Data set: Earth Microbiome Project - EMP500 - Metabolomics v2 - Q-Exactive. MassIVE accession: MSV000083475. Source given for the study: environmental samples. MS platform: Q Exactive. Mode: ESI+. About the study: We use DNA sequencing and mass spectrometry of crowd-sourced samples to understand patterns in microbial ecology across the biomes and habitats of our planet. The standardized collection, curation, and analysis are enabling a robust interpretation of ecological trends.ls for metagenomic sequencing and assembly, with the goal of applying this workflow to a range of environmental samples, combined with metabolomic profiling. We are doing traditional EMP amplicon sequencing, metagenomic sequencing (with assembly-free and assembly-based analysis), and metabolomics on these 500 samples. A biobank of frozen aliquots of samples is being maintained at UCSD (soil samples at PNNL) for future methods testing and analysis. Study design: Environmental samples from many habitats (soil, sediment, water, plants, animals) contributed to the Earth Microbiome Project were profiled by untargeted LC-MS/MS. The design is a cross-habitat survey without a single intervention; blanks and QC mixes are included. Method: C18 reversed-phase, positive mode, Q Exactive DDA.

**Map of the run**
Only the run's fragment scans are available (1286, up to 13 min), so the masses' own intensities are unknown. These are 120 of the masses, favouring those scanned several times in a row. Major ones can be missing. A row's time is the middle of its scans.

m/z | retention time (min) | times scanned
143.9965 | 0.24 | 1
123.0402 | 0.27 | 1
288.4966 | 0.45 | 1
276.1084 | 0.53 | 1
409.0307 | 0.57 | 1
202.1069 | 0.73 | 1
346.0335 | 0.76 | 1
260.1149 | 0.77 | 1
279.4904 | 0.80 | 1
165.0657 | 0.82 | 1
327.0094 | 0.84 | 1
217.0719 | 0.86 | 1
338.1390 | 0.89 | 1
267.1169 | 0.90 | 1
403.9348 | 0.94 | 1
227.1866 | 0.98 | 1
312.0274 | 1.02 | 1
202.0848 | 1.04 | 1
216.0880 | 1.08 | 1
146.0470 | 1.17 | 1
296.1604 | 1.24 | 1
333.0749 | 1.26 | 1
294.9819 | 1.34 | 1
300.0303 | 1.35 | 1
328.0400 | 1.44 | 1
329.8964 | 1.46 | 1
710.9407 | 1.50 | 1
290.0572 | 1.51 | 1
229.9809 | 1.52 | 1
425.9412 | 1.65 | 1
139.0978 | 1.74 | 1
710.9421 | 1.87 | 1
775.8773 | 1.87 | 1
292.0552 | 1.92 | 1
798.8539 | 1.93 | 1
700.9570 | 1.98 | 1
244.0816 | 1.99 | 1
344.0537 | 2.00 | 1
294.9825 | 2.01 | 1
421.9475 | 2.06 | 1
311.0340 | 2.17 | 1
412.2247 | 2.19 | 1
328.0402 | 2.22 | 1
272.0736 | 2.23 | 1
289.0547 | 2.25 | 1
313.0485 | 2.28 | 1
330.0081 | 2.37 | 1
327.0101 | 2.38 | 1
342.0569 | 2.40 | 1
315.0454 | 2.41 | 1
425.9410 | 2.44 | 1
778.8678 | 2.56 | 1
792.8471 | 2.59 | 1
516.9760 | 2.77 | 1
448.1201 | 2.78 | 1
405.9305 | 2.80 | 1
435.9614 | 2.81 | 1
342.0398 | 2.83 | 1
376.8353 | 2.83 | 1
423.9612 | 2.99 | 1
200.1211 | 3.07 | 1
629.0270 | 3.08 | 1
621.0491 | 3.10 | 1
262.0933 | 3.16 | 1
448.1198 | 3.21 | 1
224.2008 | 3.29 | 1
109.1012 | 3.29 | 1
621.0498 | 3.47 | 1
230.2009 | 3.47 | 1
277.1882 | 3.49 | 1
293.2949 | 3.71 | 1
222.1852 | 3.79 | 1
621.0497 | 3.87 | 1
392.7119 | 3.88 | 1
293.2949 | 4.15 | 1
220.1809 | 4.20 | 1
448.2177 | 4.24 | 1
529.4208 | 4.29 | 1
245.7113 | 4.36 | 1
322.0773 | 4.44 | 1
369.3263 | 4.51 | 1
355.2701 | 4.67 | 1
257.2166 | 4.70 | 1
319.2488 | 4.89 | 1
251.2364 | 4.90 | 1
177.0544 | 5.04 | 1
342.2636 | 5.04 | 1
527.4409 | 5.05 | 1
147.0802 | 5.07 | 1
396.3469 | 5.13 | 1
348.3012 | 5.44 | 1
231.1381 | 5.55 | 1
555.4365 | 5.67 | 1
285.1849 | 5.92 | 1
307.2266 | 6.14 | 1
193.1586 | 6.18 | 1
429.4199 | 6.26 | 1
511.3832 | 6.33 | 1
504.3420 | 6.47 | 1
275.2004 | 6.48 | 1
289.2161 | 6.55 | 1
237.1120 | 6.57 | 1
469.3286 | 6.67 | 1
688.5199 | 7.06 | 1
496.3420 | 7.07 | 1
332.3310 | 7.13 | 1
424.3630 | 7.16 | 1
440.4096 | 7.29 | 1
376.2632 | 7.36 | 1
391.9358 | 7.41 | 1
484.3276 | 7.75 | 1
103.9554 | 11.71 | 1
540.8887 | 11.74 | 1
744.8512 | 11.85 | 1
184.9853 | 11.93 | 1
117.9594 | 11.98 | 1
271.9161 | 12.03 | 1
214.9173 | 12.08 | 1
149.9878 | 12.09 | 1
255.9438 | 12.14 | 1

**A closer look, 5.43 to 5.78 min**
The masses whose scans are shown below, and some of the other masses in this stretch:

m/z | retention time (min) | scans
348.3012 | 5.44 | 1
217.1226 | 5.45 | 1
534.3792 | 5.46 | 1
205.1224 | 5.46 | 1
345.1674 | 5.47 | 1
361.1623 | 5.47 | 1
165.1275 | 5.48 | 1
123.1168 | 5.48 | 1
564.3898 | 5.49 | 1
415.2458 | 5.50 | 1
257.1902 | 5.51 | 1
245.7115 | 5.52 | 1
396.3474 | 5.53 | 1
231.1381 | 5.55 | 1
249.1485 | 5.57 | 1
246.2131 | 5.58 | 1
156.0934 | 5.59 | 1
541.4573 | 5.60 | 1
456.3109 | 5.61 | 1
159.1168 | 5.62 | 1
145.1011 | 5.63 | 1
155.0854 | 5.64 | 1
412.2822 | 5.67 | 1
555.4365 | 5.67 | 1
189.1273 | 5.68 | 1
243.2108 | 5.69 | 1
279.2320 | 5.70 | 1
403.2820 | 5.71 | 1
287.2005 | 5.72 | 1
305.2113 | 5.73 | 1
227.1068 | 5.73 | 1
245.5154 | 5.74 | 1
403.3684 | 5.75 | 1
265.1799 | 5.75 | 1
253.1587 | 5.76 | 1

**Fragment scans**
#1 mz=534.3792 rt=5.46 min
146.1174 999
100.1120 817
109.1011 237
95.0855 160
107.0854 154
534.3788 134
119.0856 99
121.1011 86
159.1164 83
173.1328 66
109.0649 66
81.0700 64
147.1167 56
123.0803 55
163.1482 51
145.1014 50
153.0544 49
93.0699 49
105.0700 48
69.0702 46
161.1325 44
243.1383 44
The ion is C31H52NO6+.
Peaks:
- 69.0702 C5H9+
- 81.0700 C6H9+
- 93.0699 C7H9+
- 95.0855 C7H11+
- 100.1120 C6H14N+
- 105.0700 C8H9+
- 107.0854 C8H11+
- 109.0649 C7H9O+
- 109.1011 C8H13+
- 119.0856 C9H11+
- 121.1011 C9H13+
- 123.0803 C8H11O+
- 145.1014 C11H13+
- 146.1174 C7H16NO2+
- 147.1167 C11H15+
- 153.0544 C8H9O3+
- 159.1164 C12H15+
- 161.1325 C12H17+
- 163.1482 C12H19+
- 173.1328 C13H17+
- 243.1383 C16H19O2+
- 534.3788 precursor

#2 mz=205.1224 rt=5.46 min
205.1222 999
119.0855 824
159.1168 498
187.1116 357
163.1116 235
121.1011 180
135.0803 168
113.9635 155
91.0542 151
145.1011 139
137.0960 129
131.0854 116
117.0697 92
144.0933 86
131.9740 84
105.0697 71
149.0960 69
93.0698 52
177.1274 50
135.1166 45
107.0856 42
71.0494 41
The ion is C13H17O2+.
Peaks:
- 71.0494 C4H7O+
- 91.0542 C7H7+
- 93.0698 C7H9+
- 105.0697 C8H9+
- 107.0856 C8H11+
- 117.0697 C9H9+
- 119.0855 C9H11+
- 121.1011 C9H13+
- 131.0854 C10H11+
- 135.0803 C9H11O+
- 135.1166 C10H15+
- 137.0960 C9H13O+
- 144.0933 C11H12+•
- 145.1011 C11H13+
- 149.0960 C10H13O+
- 159.1168 C12H15+
- 163.1116 C11H15O+
- 177.1274 C12H17O+
- 187.1116 C13H15O+
- 205.1222 precursor

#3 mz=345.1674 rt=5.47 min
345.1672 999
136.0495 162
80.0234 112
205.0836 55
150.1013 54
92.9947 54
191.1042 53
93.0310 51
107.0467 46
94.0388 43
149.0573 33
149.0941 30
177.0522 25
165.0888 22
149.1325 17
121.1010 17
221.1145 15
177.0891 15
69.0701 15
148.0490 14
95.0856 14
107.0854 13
Ion C18H26NaO5+, likely [M+Na]+ of C18H26O5; structure open.
Peaks:
- 69.0701 C5H9+
- 92.9947 C3H2NaO2+
- 93.0310 C4H6NaO+
- 95.0856 C7H11+
- 107.0467 C5H8NaO+
- 107.0854 C8H11+
- 121.1010 C9H13+
- 149.0573 C7H10NaO2+
- 149.0941 C8H14NaO+
- 149.1325 C11H17+
- 165.0888 C8H14NaO2+
- 177.0522 C8H10NaO3+
- 177.0891 C9H14NaO2+
- 191.1042 C10H16NaO2+
- 205.0836 C10H14NaO3+
- 221.1145 C11H18NaO3+
- 345.1672 precursor

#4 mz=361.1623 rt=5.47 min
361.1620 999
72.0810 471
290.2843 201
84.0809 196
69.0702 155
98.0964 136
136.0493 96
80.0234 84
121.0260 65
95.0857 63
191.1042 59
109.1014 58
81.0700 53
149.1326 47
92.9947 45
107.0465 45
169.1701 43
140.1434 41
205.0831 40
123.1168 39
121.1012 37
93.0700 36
Fragments with one fitting formula: 169.1701 C10H21N2+, 149.1326 C11H17+, 140.1434 C9H18N+, 123.1168 C9H15+, 121.1012 C9H13+, 109.1014 C8H13+, 98.0964 C6H12N+, 95.0857 C7H11+, 93.0700 C7H9+, 84.0809 C5H10N+, 81.0700 C6H9+, 72.0810 C4H10N+, 69.0702 C5H9+. Commonly read as 84.0809 (lysine or pipecolate immonium), though other structures fit. Formula: undetermined. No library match.

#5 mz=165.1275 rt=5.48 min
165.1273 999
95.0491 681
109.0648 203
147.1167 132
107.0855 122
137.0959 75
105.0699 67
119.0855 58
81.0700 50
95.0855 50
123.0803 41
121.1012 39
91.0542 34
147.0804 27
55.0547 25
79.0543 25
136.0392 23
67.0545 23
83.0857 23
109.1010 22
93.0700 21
The ion is C11H17O+.
Peaks:
- 81.0700 C6H9+
- 91.0542 C7H7+
- 95.0491 C6H7O+
- 95.0855 C7H11+
- 105.0699 C8H9+
- 107.0855 C8H11+
- 109.0648 C7H9O+
- 119.0855 C9H11+
- 121.1012 C9H13+
- 123.0803 C8H11O+
- 137.0959 C9H13O+
- 147.1167 C11H15+
- 165.1273 precursor

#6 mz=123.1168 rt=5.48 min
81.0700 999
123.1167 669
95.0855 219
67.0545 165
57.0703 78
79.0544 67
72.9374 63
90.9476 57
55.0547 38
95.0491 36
The ion is C9H15+.
Peaks:
- 57.0703 C4H9+
- 67.0545 C5H7+
- 79.0544 C6H7+
- 81.0700 C6H9+
- 95.0855 C7H11+
- 123.1167 precursor

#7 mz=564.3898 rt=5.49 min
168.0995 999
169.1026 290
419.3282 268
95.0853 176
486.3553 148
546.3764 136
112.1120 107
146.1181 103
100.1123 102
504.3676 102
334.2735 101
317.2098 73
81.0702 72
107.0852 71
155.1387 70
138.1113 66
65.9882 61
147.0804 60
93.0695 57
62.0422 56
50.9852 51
Neutral losses: C2H4O2 to 504.3676. Fragments with one fitting formula: 112.1120 C7H14N+, 107.0852 C8H11+, 100.1123 C6H14N+, 95.0853 C7H11+, 93.0695 C7H9+, 81.0702 C6H9+. Formula: undetermined. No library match.

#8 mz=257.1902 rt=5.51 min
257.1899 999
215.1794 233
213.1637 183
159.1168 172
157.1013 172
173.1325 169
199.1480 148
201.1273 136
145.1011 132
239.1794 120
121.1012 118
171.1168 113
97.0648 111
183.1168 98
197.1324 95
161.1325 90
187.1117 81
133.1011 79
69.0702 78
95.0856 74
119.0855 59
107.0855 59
The ion is C18H25O+.
Peaks:
- 69.0702 C5H9+
- 95.0856 C7H11+
- 97.0648 C6H9O+
- 107.0855 C8H11+
- 119.0855 C9H11+
- 121.1012 C9H13+
- 133.1011 C10H13+
- 145.1011 C11H13+
- 157.1013 C12H13+
- 159.1168 C12H15+
- 161.1325 C12H17+
- 171.1168 C13H15+
- 173.1325 C13H17+
- 183.1168 C14H15+
- 187.1117 C13H15O+
- 197.1324 C15H17+
- 199.1480 C15H19+
- 201.1273 C14H17O+
- 213.1637 C16H21+
- 215.1794 C16H23+
- 239.1794 C18H23+
- 257.1899 precursor

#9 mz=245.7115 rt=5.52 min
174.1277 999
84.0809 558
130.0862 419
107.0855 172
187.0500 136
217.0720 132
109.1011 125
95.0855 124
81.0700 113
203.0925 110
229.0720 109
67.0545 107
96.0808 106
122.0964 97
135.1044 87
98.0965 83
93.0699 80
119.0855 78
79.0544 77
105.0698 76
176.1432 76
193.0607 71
Formula: undetermined. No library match.

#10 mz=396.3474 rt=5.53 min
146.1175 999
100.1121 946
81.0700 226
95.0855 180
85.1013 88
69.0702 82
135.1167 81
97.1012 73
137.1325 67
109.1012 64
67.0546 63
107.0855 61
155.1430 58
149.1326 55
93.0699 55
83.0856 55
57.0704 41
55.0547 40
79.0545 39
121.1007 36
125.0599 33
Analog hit: FA 17:1 amide of leucine | [M+H]+ | delta +14.0157 | +CH2. Ion C24H46NO3+, neutral C24H45NO3. Most simply one more CH2 (methylated form or homolog), position undetermined.
Peaks:
- 55.0547 C4H7+
- 57.0704 C4H9+
- 67.0546 C5H7+
- 69.0702 C5H9+
- 79.0545 C6H7+
- 81.0700 C6H9+
- 83.0856 C6H11+
- 85.1013 C6H13+
- 93.0699 C7H9+
- 95.0855 C7H11+
- 97.1012 C7H13+
- 100.1121 C6H14N+
- 107.0855 C8H11+
- 109.1012 C8H13+
- 121.1007 C9H13+
- 135.1167 C10H15+
- 137.1325 C10H17+
- 146.1175 C7H16NO2+
- 149.1326 C11H17+
- 155.1430 C10H19O+

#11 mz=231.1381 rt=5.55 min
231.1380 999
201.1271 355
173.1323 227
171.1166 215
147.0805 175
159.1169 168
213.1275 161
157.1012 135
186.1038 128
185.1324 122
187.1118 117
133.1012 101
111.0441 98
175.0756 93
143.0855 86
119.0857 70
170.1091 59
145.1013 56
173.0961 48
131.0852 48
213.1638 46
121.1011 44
The ion is C15H19O2+.
Peaks:
- 111.0441 C6H7O2+
- 119.0857 C9H11+
- 121.1011 C9H13+
- 131.0852 C10H11+
- 133.1012 C10H13+
- 143.0855 C11H11+
- 145.1013 C11H13+
- 147.0805 C10H11O+
- 157.1012 C12H13+
- 159.1169 C12H15+
- 170.1091 C13H14+•
- 171.1166 C13H15+
- 173.0961 C12H13O+
- 173.1323 C13H17+
- 175.0756 C11H11O2+
- 185.1324 C14H17+
- 186.1038 C13H14O+•
- 187.1118 C13H15O+
- 201.1271 C14H17O+
- 213.1275 C15H17O+
- 231.1380 precursor

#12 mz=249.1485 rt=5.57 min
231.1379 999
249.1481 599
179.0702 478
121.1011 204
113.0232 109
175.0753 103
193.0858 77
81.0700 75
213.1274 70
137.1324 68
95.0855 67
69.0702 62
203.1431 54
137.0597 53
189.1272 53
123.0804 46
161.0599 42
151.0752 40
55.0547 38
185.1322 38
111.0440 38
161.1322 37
Ion C15H21O3+, likely [M+H]+ of C15H20O3; structure open.
Peaks:
- 69.0702 C5H9+
- 81.0700 C6H9+
- 95.0855 C7H11+
- 113.0232 C5H5O3+
- 121.1011 C9H13+
- 123.0804 C8H11O+
- 137.0597 C8H9O2+
- 137.1324 C10H17+
- 161.0599 C10H9O2+
- 175.0753 C11H11O2+
- 179.0702 C10H11O3+
- 189.1272 C13H17O+
- 193.0858 C11H13O3+
- 203.1431 C14H19O+
- 213.1274 C15H17O+
- 231.1379 C15H19O2+
- 249.1481 precursor

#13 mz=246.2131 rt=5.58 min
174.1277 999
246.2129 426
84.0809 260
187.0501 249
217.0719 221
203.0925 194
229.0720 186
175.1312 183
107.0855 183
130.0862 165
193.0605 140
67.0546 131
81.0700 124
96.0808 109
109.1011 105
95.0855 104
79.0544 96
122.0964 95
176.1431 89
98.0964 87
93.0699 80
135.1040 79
Formula: undetermined. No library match.

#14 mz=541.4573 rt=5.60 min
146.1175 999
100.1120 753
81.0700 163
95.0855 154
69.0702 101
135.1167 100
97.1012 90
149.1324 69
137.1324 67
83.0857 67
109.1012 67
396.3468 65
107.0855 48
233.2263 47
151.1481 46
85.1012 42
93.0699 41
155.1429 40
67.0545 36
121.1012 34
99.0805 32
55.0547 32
C31H61N2O5+ fits the precursor's mass; [M+H]+ of C31H60N2O5. Structure not assigned.
Peaks:
- 69.0702 C5H9+
- 81.0700 C6H9+
- 83.0857 C6H11+
- 85.1012 C6H13+
- 93.0699 C7H9+
- 95.0855 C7H11+
- 97.1012 C7H13+
- 100.1120 C6H14N+
- 107.0855 C8H11+
- 109.1012 C8H13+
- 135.1167 C10H15+
- 137.1324 C10H17+
- 146.1175 C7H16NO2+
- 149.1324 C11H17+
- 151.1481 C11H19+
- 233.2263 C17H29+
- 396.3468 C24H46NO3+

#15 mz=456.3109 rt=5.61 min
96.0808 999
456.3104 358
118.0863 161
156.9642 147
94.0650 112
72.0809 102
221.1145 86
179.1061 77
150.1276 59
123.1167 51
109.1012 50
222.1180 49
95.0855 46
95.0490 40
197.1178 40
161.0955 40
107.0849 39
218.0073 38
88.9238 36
Tentative formulas, best first: C28H42NO4+ 0.80. Top candidate: [M+H]+ of C28H41NO4. If C28H42NO4+: assigned ions: 197.1178 C11H17O3+, 179.1061 C11H15O2+, 161.0955 C11H13O+, 150.1276 C10H16N+, 123.1167 C9H15+, 118.0863 C5H12NO2+, 109.1012 C8H13+, 96.0808 C6H10N+, 95.0855 C7H11+, 95.0490 C6H7O+, 94.0650 C6H8N+, 72.0809 C4H10N+. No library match.

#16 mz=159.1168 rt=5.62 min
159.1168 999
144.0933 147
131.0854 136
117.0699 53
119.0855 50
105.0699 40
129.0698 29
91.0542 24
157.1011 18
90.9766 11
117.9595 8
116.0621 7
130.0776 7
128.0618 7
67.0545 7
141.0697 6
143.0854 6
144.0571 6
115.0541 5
The ion is C12H15+.
Peaks:
- 67.0545 C5H7+
- 91.0542 C7H7+
- 105.0699 C8H9+
- 117.0699 C9H9+
- 119.0855 C9H11+
- 129.0698 C10H9+
- 131.0854 C10H11+
- 143.0854 C11H11+
- 144.0933 C11H12+•
- 159.1168 precursor

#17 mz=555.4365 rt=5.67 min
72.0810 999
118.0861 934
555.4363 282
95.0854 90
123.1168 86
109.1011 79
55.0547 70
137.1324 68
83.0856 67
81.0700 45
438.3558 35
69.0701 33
Tentative formulas, best first: C31H59N2O6+ 0.78. If C31H59N2O6+: assigned ions: 137.1324 C10H17+, 123.1168 C9H15+, 118.0861 C5H12NO2+, 109.1011 C8H13+, 95.0854 C7H11+, 83.0856 C6H11+, 81.0700 C6H9+, 72.0810 C4H10N+, 55.0547 C4H7+. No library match.

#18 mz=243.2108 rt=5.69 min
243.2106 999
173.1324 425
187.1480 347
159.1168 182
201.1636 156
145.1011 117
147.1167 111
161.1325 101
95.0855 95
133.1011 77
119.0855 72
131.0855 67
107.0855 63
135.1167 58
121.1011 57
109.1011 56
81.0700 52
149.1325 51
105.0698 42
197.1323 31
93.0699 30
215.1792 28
The ion is C18H27+.
Peaks:
- 81.0700 C6H9+
- 93.0699 C7H9+
- 95.0855 C7H11+
- 105.0698 C8H9+
- 107.0855 C8H11+
- 109.1011 C8H13+
- 119.0855 C9H11+
- 121.1011 C9H13+
- 131.0855 C10H11+
- 133.1011 C10H13+
- 135.1167 C10H15+
- 145.1011 C11H13+
- 147.1167 C11H15+
- 149.1325 C11H17+
- 159.1168 C12H15+
- 161.1325 C12H17+
- 173.1324 C13H17+
- 187.1480 C14H19+
- 201.1636 C15H21+
- 215.1792 C16H23+
- 243.2106 precursor

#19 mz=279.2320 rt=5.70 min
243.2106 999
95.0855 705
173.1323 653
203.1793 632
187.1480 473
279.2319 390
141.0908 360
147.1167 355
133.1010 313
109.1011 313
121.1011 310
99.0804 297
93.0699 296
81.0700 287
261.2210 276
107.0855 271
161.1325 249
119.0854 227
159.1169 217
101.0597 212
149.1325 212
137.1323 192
The ion is C18H31O2+.
Peaks:
- 81.0700 C6H9+
- 93.0699 C7H9+
- 95.0855 C7H11+
- 99.0804 C6H11O+
- 101.0597 C5H9O2+
- 107.0855 C8H11+
- 109.1011 C8H13+
- 119.0854 C9H11+
- 121.1011 C9H13+
- 133.1010 C10H13+
- 137.1323 C10H17+
- 141.0908 C8H13O2+
- 147.1167 C11H15+
- 149.1325 C11H17+
- 161.1325 C12H17+
- 203.1793 C15H23+
- 243.2106 C18H27+
- 261.2210 C18H29O+
- 279.2319 precursor

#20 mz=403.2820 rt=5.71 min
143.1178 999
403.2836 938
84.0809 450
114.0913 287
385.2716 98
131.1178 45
Fragments with one fitting formula: 143.1178 C7H15N2O+, 114.0913 C6H12NO+, 84.0809 C5H10N+. Commonly read as 84.0809 (lysine or pipecolate immonium), though other structures fit. Tentative formulas, best first: C21H35N6O2+ 0.49. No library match.

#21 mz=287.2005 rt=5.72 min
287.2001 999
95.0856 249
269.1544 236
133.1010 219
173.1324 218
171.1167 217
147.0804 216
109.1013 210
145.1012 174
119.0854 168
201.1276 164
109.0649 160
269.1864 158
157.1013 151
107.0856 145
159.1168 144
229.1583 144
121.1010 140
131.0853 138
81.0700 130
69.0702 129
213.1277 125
The ion is C19H27O2+.
Peaks:
- 69.0702 C5H9+
- 81.0700 C6H9+
- 95.0856 C7H11+
- 107.0856 C8H11+
- 109.0649 C7H9O+
- 109.1013 C8H13+
- 119.0854 C9H11+
- 121.1010 C9H13+
- 131.0853 C10H11+
- 133.1010 C10H13+
- 145.1012 C11H13+
- 147.0804 C10H11O+
- 157.1013 C12H13+
- 159.1168 C12H15+
- 171.1167 C13H15+
- 173.1324 C13H17+
- 201.1276 C14H17O+
- 213.1277 C15H17O+
- 229.1583 C16H21O+
- 287.2001 precursor

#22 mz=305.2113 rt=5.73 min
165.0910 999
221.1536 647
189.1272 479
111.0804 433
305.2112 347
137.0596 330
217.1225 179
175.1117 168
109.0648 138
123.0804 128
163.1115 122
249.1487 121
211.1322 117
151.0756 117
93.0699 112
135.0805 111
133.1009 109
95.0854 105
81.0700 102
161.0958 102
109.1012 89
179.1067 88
The ion is C19H29O3+.
Peaks:
- 81.0700 C6H9+
- 93.0699 C7H9+
- 95.0854 C7H11+
- 109.0648 C7H9O+
- 109.1012 C8H13+
- 111.0804 C7H11O+
- 123.0804 C8H11O+
- 133.1009 C10H13+
- 135.0805 C9H11O+
- 137.0596 C8H9O2+
- 151.0756 C9H11O2+
- 161.0958 C11H13O+
- 163.1115 C11H15O+
- 165.0910 C10H13O2+
- 175.1117 C12H15O+
- 179.1067 C11H15O2+
- 189.1272 C13H17O+
- 211.1322 C12H19O3+
- 217.1225 C14H17O2+
- 221.1536 C14H21O2+
- 249.1487 C15H21O3+
- 305.2112 precursor

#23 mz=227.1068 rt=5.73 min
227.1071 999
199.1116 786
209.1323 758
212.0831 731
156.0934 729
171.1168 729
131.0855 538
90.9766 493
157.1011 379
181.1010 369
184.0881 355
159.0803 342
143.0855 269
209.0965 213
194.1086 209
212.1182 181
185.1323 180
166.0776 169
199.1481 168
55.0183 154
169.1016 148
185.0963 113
The ion is C15H15O2+.
Peaks:
- 55.0183 C3H3O+
- 131.0855 C10H11+
- 143.0855 C11H11+
- 156.0934 C12H12+•
- 157.1011 C12H13+
- 159.0803 C11H11O+
- 166.0776 C13H10+•
- 169.1016 C13H13+
- 171.1168 C13H15+
- 181.1010 C14H13+
- 184.0881 C13H12O+•
- 185.0963 C13H13O+
- 199.1116 C14H15O+
- 209.0965 C15H13O+
- 212.0831 C14H12O2+•
- 227.1071 precursor

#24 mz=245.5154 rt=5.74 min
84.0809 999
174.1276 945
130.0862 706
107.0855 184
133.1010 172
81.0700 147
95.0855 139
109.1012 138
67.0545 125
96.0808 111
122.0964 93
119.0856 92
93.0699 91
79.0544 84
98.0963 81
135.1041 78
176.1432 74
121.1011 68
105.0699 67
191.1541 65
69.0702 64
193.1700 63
Formula: undetermined. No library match.

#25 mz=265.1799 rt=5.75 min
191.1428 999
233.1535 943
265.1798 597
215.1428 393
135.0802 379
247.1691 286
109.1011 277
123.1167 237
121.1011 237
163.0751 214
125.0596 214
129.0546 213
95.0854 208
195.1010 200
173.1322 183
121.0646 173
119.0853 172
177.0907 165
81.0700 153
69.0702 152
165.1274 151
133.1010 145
The ion is C16H25O3+.
Peaks:
- 69.0702 C5H9+
- 81.0700 C6H9+
- 95.0854 C7H11+
- 109.1011 C8H13+
- 119.0853 C9H11+
- 121.0646 C8H9O+
- 121.1011 C9H13+
- 123.1167 C9H15+
- 125.0596 C7H9O2+
- 129.0546 C6H9O3+
- 133.1010 C10H13+
- 135.0802 C9H11O+
- 163.0751 C10H11O2+
- 165.1274 C11H17O+
- 173.1322 C13H17+
- 177.0907 C11H13O2+
- 191.1428 C13H19O+
- 195.1010 C11H15O3+
- 215.1428 C15H19O+
- 233.1535 C15H21O2+
- 247.1691 C16H23O2+
- 265.1798 precursor

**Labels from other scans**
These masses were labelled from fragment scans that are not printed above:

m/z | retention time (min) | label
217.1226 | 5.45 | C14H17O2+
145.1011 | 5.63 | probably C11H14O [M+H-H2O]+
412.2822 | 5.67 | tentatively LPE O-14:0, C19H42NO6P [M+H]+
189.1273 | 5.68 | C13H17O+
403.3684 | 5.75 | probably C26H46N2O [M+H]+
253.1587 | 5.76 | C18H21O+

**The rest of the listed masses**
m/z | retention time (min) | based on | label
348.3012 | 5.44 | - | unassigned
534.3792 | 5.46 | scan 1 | C31H52NO6+
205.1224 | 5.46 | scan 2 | C13H17O2+
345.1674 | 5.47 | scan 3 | probably C18H26O5 [M+Na]+
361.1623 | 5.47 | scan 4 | unassigned
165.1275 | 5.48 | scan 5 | C11H17O+
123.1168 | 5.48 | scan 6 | C9H15+
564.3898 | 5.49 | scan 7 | unassigned
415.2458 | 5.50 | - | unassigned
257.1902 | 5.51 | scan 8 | C18H25O+
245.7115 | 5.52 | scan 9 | unassigned
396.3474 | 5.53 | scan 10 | probably C24H45NO3 [M+H]+
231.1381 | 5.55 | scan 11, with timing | probably [M+H-H2O]+ of the molecule that gives 249.1485 (C15H20O3)
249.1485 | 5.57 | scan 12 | probably C15H20O3 [M+H]+
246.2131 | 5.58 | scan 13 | unassigned
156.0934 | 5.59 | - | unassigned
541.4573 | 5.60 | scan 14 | probably C31H60N2O5 [M+H]+
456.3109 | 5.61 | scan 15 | unassigned
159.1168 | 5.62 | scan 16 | C12H15+
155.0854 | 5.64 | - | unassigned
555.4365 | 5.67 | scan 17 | unassigned
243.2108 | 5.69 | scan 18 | C18H27+
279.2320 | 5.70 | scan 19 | C18H31O2+
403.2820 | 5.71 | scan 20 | unassigned
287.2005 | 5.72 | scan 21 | C19H27O2+
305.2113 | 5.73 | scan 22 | C19H29O3+
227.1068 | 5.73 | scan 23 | C15H15O2+
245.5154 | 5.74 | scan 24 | unassigned
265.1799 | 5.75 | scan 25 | C16H25O3+

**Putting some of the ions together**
- At 5.57 min, 2 masses probably come from one molecule, C15H20O3: 249.1485 [M+H]+ and 231.1381 [M+H-H2O]+.